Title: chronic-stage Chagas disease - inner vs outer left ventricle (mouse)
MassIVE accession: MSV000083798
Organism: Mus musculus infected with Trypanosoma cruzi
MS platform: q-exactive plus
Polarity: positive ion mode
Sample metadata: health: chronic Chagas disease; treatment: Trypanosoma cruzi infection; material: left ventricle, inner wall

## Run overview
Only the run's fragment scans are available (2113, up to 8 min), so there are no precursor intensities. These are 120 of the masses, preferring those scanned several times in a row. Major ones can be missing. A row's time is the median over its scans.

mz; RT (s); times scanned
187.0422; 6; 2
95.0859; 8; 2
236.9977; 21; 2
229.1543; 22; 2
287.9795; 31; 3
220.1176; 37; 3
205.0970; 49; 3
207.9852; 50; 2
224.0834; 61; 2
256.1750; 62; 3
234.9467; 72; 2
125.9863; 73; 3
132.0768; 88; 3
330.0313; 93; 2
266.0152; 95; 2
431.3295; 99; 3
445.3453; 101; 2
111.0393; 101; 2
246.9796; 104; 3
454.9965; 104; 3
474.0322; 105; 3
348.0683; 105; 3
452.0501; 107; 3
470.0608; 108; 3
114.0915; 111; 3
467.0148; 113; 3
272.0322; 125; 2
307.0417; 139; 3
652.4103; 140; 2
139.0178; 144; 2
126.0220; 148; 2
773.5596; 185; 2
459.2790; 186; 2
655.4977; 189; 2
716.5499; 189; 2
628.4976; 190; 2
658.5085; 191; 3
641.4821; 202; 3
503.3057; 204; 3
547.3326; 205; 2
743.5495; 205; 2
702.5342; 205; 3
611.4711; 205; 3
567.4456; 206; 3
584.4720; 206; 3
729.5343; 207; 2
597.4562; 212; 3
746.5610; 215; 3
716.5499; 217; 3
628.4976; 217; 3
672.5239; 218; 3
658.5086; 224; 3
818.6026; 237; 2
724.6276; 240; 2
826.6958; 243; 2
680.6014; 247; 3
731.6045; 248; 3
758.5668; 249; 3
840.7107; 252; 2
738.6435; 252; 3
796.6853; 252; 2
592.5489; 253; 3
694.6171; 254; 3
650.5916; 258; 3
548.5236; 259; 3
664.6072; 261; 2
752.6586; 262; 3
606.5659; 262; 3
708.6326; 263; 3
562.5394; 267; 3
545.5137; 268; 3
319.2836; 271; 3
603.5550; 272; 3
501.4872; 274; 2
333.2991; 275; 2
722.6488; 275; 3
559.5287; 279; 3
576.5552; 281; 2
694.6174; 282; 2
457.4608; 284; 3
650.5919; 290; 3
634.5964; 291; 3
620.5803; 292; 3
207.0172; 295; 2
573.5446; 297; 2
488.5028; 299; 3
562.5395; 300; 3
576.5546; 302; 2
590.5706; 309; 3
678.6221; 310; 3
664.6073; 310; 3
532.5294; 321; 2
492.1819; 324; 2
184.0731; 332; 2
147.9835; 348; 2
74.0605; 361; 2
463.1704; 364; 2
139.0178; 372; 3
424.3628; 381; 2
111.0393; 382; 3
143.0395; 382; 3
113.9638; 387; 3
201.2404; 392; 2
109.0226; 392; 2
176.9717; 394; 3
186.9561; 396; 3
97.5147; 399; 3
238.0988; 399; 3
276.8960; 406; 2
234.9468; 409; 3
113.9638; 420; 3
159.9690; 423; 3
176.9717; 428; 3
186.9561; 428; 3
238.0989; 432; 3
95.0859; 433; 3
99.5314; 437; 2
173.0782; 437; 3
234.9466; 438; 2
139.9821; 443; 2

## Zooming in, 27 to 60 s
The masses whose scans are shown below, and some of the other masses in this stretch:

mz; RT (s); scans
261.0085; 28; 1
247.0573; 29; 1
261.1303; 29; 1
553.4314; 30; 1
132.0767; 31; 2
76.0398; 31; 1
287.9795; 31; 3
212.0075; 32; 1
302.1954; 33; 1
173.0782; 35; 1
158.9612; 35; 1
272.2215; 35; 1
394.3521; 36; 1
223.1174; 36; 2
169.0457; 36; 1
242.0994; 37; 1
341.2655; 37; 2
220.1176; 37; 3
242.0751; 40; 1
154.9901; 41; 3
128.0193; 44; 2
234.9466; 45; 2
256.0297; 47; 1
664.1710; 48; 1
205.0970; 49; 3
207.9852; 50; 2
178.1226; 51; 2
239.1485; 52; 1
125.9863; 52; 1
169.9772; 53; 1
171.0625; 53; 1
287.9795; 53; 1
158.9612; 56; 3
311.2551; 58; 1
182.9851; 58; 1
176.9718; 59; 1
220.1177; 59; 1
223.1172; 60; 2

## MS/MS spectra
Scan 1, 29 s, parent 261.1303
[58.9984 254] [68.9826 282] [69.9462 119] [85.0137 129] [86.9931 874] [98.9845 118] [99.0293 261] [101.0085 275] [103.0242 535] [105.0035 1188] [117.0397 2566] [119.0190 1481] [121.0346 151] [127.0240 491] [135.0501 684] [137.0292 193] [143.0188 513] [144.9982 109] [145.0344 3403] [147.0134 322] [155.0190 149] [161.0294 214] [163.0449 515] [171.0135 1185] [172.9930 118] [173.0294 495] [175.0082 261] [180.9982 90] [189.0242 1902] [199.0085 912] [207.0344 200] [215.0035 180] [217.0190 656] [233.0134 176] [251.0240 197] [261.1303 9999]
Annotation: Tentative composition C10H22NaO6+. This ion alone may not settle the call.

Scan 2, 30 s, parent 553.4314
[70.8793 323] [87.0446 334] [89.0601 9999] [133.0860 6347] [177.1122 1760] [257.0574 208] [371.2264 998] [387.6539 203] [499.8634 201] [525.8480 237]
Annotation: C29H61O9+; most likely C29H60O9 as [M+H]+. No structure assigned. Estimated probability 0.82.
Peak formulas, by exact mass: 89.0601: C4H9O2+
Chance of each structure for C29H60O9 [M+H]+: CCCCCCCCCCCC(C)OCCOCCOCCOCCOCCOCCOCCOCCO (0.14); CCCCCCCCCCCCCOCCOCCOCCOCCOCCOCCOCCOCCO (0.11); none of these (0.75)

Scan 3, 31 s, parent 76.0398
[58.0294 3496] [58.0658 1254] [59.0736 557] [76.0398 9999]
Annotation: Tentative composition C2H6NO2+. Estimated probability 0.83.
Peak formulas, by exact mass: 58.0294: C2H4NO+ (H2O lost); 76.0398: C2H6NO2+ (precursor)
Chance of each structure for C2H5NO2 [M+H]+: Glycine, NCC(=O)O (0.18); 2-hydroxyacetamide, NC(=O)CO (0.10); 2-aminooxiran-2-ol, NC1(O)CO1 (0.05); 3-aminooxiran-2-ol, NC1OC1O (0.04); Acetohydroxamic acid, CC(=O)NO (0.04); none of these (0.59)

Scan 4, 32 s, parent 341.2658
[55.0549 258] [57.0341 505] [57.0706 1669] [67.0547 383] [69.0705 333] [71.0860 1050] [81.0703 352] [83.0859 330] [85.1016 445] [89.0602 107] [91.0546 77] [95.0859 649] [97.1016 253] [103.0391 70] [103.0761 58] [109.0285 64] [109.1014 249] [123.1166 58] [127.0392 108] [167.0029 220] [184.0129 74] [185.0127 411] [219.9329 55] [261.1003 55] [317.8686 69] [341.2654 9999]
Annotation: Low-mass fragments fit 127.0392 C6H7O3+, 109.1014 C8H13+, 97.1016 C7H13+, 95.0859 C7H11+, 89.0602 C4H9O2+, 85.1016 C6H13+, 83.0859 C6H11+, 81.0703 C6H9+, 71.0860 C5H11+, 69.0705 C5H9+, 67.0547 C5H7+, 57.0706 C4H9+, 57.0341 C3H5O+, 55.0549 C4H7+. Tentative formulas, best first: C18H38NaO4+ 0.10. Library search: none.

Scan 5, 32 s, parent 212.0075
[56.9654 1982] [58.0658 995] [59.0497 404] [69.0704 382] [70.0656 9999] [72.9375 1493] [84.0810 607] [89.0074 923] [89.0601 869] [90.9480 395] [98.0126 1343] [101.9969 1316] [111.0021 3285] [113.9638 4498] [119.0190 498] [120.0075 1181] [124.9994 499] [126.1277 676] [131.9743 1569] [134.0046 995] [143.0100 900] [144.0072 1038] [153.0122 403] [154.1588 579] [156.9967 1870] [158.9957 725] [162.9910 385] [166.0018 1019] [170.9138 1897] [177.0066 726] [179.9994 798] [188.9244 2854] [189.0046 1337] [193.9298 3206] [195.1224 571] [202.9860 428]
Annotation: Losses from the precursor: CH2O2 to 166.0018. No formula scored well. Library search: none.

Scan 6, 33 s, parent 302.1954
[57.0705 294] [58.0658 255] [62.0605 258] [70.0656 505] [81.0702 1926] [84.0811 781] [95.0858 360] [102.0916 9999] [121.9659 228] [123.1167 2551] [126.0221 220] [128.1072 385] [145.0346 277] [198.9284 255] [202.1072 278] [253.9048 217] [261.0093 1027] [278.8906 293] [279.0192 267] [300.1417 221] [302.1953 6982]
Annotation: Tentatively CC1(C)CC(OC(=O)CCC(=O)O)CC(C)(C)N1CCO (C15H27NO5, [M+H]+). Estimated probability 0.52.
Peak formulas, by exact mass: 70.0656: C4H8N+; 81.0702: C6H9+; 84.0811: C5H10N+; 102.0916: C5H12NO+; 123.1167: C9H15+ (C6H13NO5 lost); 302.1953: C15H28NO5+ (precursor)
Chance of each structure for C15H27NO5 [M+H]+: CC1(C)CC(OC(=O)CCC(=O)O)CC(C)(C)N1CCO (0.52); CC1(C)CC(O)CC(C)(C)N1CCOC(=O)CCC(=O)O (0.07); CCON1C(C)(C)CC(OC(=O)CCC(=O)O)CC1(C)C (0.03); none of these (0.38)

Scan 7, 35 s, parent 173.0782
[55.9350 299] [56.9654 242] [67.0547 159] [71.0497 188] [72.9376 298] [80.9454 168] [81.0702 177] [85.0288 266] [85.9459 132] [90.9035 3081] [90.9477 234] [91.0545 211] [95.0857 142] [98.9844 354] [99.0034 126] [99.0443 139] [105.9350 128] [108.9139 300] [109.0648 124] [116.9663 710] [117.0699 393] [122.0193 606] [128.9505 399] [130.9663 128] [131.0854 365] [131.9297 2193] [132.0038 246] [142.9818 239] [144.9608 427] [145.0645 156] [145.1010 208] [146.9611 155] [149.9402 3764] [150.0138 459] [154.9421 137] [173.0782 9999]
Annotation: Reads as inorganic or metal-containing ion. This scan alone may not settle the call. Estimated probability 0.78.

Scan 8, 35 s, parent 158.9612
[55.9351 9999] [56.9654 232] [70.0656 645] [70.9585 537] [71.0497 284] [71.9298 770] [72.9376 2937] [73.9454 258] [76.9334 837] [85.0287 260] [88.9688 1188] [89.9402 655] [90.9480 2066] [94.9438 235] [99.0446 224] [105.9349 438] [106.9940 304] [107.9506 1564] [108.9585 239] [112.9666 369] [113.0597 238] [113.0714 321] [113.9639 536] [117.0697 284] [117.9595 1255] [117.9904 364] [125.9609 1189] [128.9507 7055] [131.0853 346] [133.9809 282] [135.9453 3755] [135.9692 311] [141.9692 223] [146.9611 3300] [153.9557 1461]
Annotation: Reads as inorganic or metal-containing ion. Estimated probability 0.80.

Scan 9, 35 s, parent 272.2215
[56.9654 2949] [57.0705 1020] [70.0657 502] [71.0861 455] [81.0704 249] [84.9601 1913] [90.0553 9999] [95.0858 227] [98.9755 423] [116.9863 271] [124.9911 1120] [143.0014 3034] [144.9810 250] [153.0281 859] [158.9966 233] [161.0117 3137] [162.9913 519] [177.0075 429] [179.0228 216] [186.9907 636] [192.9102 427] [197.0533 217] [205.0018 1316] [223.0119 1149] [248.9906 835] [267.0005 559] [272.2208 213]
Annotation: Tentatively the lipid FA 12:0 amide of alanine (C15H29NO3, [M+H]+). Some main peaks are unassigned, so the spectrum may be mixed.

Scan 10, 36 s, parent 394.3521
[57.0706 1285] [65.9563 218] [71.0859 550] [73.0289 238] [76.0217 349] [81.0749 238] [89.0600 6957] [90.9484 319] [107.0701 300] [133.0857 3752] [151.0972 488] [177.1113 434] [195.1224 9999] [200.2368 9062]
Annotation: Tentative composition C21H48NO5+. Estimated probability 0.50.
Peak formulas, by exact mass: 57.0706: C4H9+; 71.0859: C5H11+; 151.0972: C6H15O4+; 195.1224: C8H19O5+ (C13H29N lost); 200.2368: C13H30N+ (C8H18O5 lost)

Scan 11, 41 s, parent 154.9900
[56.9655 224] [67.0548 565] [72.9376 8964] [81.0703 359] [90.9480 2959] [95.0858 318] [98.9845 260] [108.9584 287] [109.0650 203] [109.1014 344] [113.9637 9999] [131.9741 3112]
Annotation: Reads as inorganic or metal-containing ion. Estimated probability 0.80.

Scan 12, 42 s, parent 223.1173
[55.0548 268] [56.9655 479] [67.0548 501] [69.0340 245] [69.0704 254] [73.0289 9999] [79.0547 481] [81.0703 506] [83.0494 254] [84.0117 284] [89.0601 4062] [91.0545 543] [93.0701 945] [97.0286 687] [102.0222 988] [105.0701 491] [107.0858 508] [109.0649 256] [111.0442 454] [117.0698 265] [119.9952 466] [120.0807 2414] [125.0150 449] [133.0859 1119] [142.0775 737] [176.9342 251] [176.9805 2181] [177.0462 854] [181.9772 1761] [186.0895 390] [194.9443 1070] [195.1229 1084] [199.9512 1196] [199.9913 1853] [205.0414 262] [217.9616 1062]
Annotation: Losses from the precursor: CO to 195.1229. Low-mass fragments fit 120.0807 C8H10N+, 107.0858 C8H11+, 91.0545 C7H7+, 89.0601 C4H9O2+, 81.0703 C6H9+, 73.0289 C3H5O2+, 67.0548 C5H7+. Commonly read as 120.0807 (phenylalanine immonium), 89.0601 (polyethylene glycol unit), though other structures fit. Tentative formulas, best first: C9H19O6+ 0.16. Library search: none.

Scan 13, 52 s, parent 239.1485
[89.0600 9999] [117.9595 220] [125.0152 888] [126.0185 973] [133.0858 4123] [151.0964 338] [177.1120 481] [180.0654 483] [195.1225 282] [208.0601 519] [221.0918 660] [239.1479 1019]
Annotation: [M+H]+ of C10H22O6; probably pentaethylene glycol, OCCOCCOCCOCCOCCO or a near isomer. Estimated probability 0.81. Class: Organooxygen compounds.
Peak formulas, by exact mass: 89.0600: C4H9O2+ (C6H14O4 lost); 239.1479: C10H23O6+ (precursor)
Chance of each structure for C10H22O6 [M+H]+: pentaethylene glycol, OCCOCCOCCOCCOCCO (0.41); none of these (0.59)

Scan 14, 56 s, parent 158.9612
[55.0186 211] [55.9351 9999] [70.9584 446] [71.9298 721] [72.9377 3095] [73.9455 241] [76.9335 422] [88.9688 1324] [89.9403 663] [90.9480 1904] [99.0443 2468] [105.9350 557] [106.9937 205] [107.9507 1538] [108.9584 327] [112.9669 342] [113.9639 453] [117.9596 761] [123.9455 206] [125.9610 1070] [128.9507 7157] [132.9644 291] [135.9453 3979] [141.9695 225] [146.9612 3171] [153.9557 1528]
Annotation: Reads as inorganic or metal-containing ion. Estimated probability 0.80.

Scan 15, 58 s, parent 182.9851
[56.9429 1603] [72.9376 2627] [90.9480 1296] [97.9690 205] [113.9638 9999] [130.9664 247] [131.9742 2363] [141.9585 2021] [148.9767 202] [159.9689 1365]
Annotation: Reads as inorganic or metal-containing ion. Estimated probability 0.80.

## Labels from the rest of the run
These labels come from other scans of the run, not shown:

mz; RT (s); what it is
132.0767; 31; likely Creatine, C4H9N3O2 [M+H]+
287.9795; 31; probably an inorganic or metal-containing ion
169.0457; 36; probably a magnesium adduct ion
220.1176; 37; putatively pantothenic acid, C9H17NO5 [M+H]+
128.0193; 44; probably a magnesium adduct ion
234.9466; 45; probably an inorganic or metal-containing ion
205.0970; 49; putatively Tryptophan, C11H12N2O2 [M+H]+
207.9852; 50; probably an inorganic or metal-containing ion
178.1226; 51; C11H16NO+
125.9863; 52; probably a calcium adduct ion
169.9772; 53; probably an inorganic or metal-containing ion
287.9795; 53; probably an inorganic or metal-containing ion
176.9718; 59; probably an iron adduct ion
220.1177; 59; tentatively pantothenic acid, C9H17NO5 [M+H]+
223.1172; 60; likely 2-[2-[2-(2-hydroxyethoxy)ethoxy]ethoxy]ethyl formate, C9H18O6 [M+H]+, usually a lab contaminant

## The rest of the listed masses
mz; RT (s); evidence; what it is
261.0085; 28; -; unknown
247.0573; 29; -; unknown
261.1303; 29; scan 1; tentatively C10H22NaO6+
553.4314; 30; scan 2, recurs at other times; probably C29H60O9 [M+H]+ (perhaps background, or a peak's tail)
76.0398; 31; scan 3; tentatively C2H6NO2+
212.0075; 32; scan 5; unknown
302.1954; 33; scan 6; tentatively CC1(C)CC(OC(=O)CCC(=O)O)CC(C)(C)N1CCO, C15H27NO5 [M+H]+, usually a lab contaminant
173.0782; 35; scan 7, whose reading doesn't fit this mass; unknown
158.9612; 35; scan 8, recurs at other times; probably an inorganic or metal-containing ion (perhaps background, or a peak's tail)
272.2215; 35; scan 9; tentatively FA 12:0 amide of alanine, C15H29NO3 [M+H]+ (the spectrum may be mixed)
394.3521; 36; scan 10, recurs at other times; tentatively C21H48NO5+ (perhaps background, or a peak's tail)
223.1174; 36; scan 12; unknown
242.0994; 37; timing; probably [M+Na]+ of the molecule that gives 220.1176 (putatively pantothenic acid)
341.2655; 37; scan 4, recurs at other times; unknown (perhaps background, or a peak's tail)
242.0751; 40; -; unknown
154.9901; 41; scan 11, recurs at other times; probably an inorganic or metal-containing ion (perhaps background, or a peak's tail)
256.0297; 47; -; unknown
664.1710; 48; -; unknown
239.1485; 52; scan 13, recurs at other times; likely pentaethylene glycol or an isomer, C10H22O6 [M+H]+, usually a lab contaminant (perhaps background, or a peak's tail)
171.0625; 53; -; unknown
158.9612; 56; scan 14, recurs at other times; probably an inorganic or metal-containing ion (perhaps background, or a peak's tail)
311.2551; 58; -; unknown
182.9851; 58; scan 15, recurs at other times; probably an inorganic or metal-containing ion (perhaps background, or a peak's tail)

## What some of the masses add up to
- At 37 s, 2 masses probably come from one molecule, putatively pantothenic acid (C9H17NO5): 220.1176 [M+H]+ and 242.0994 [M+Na]+.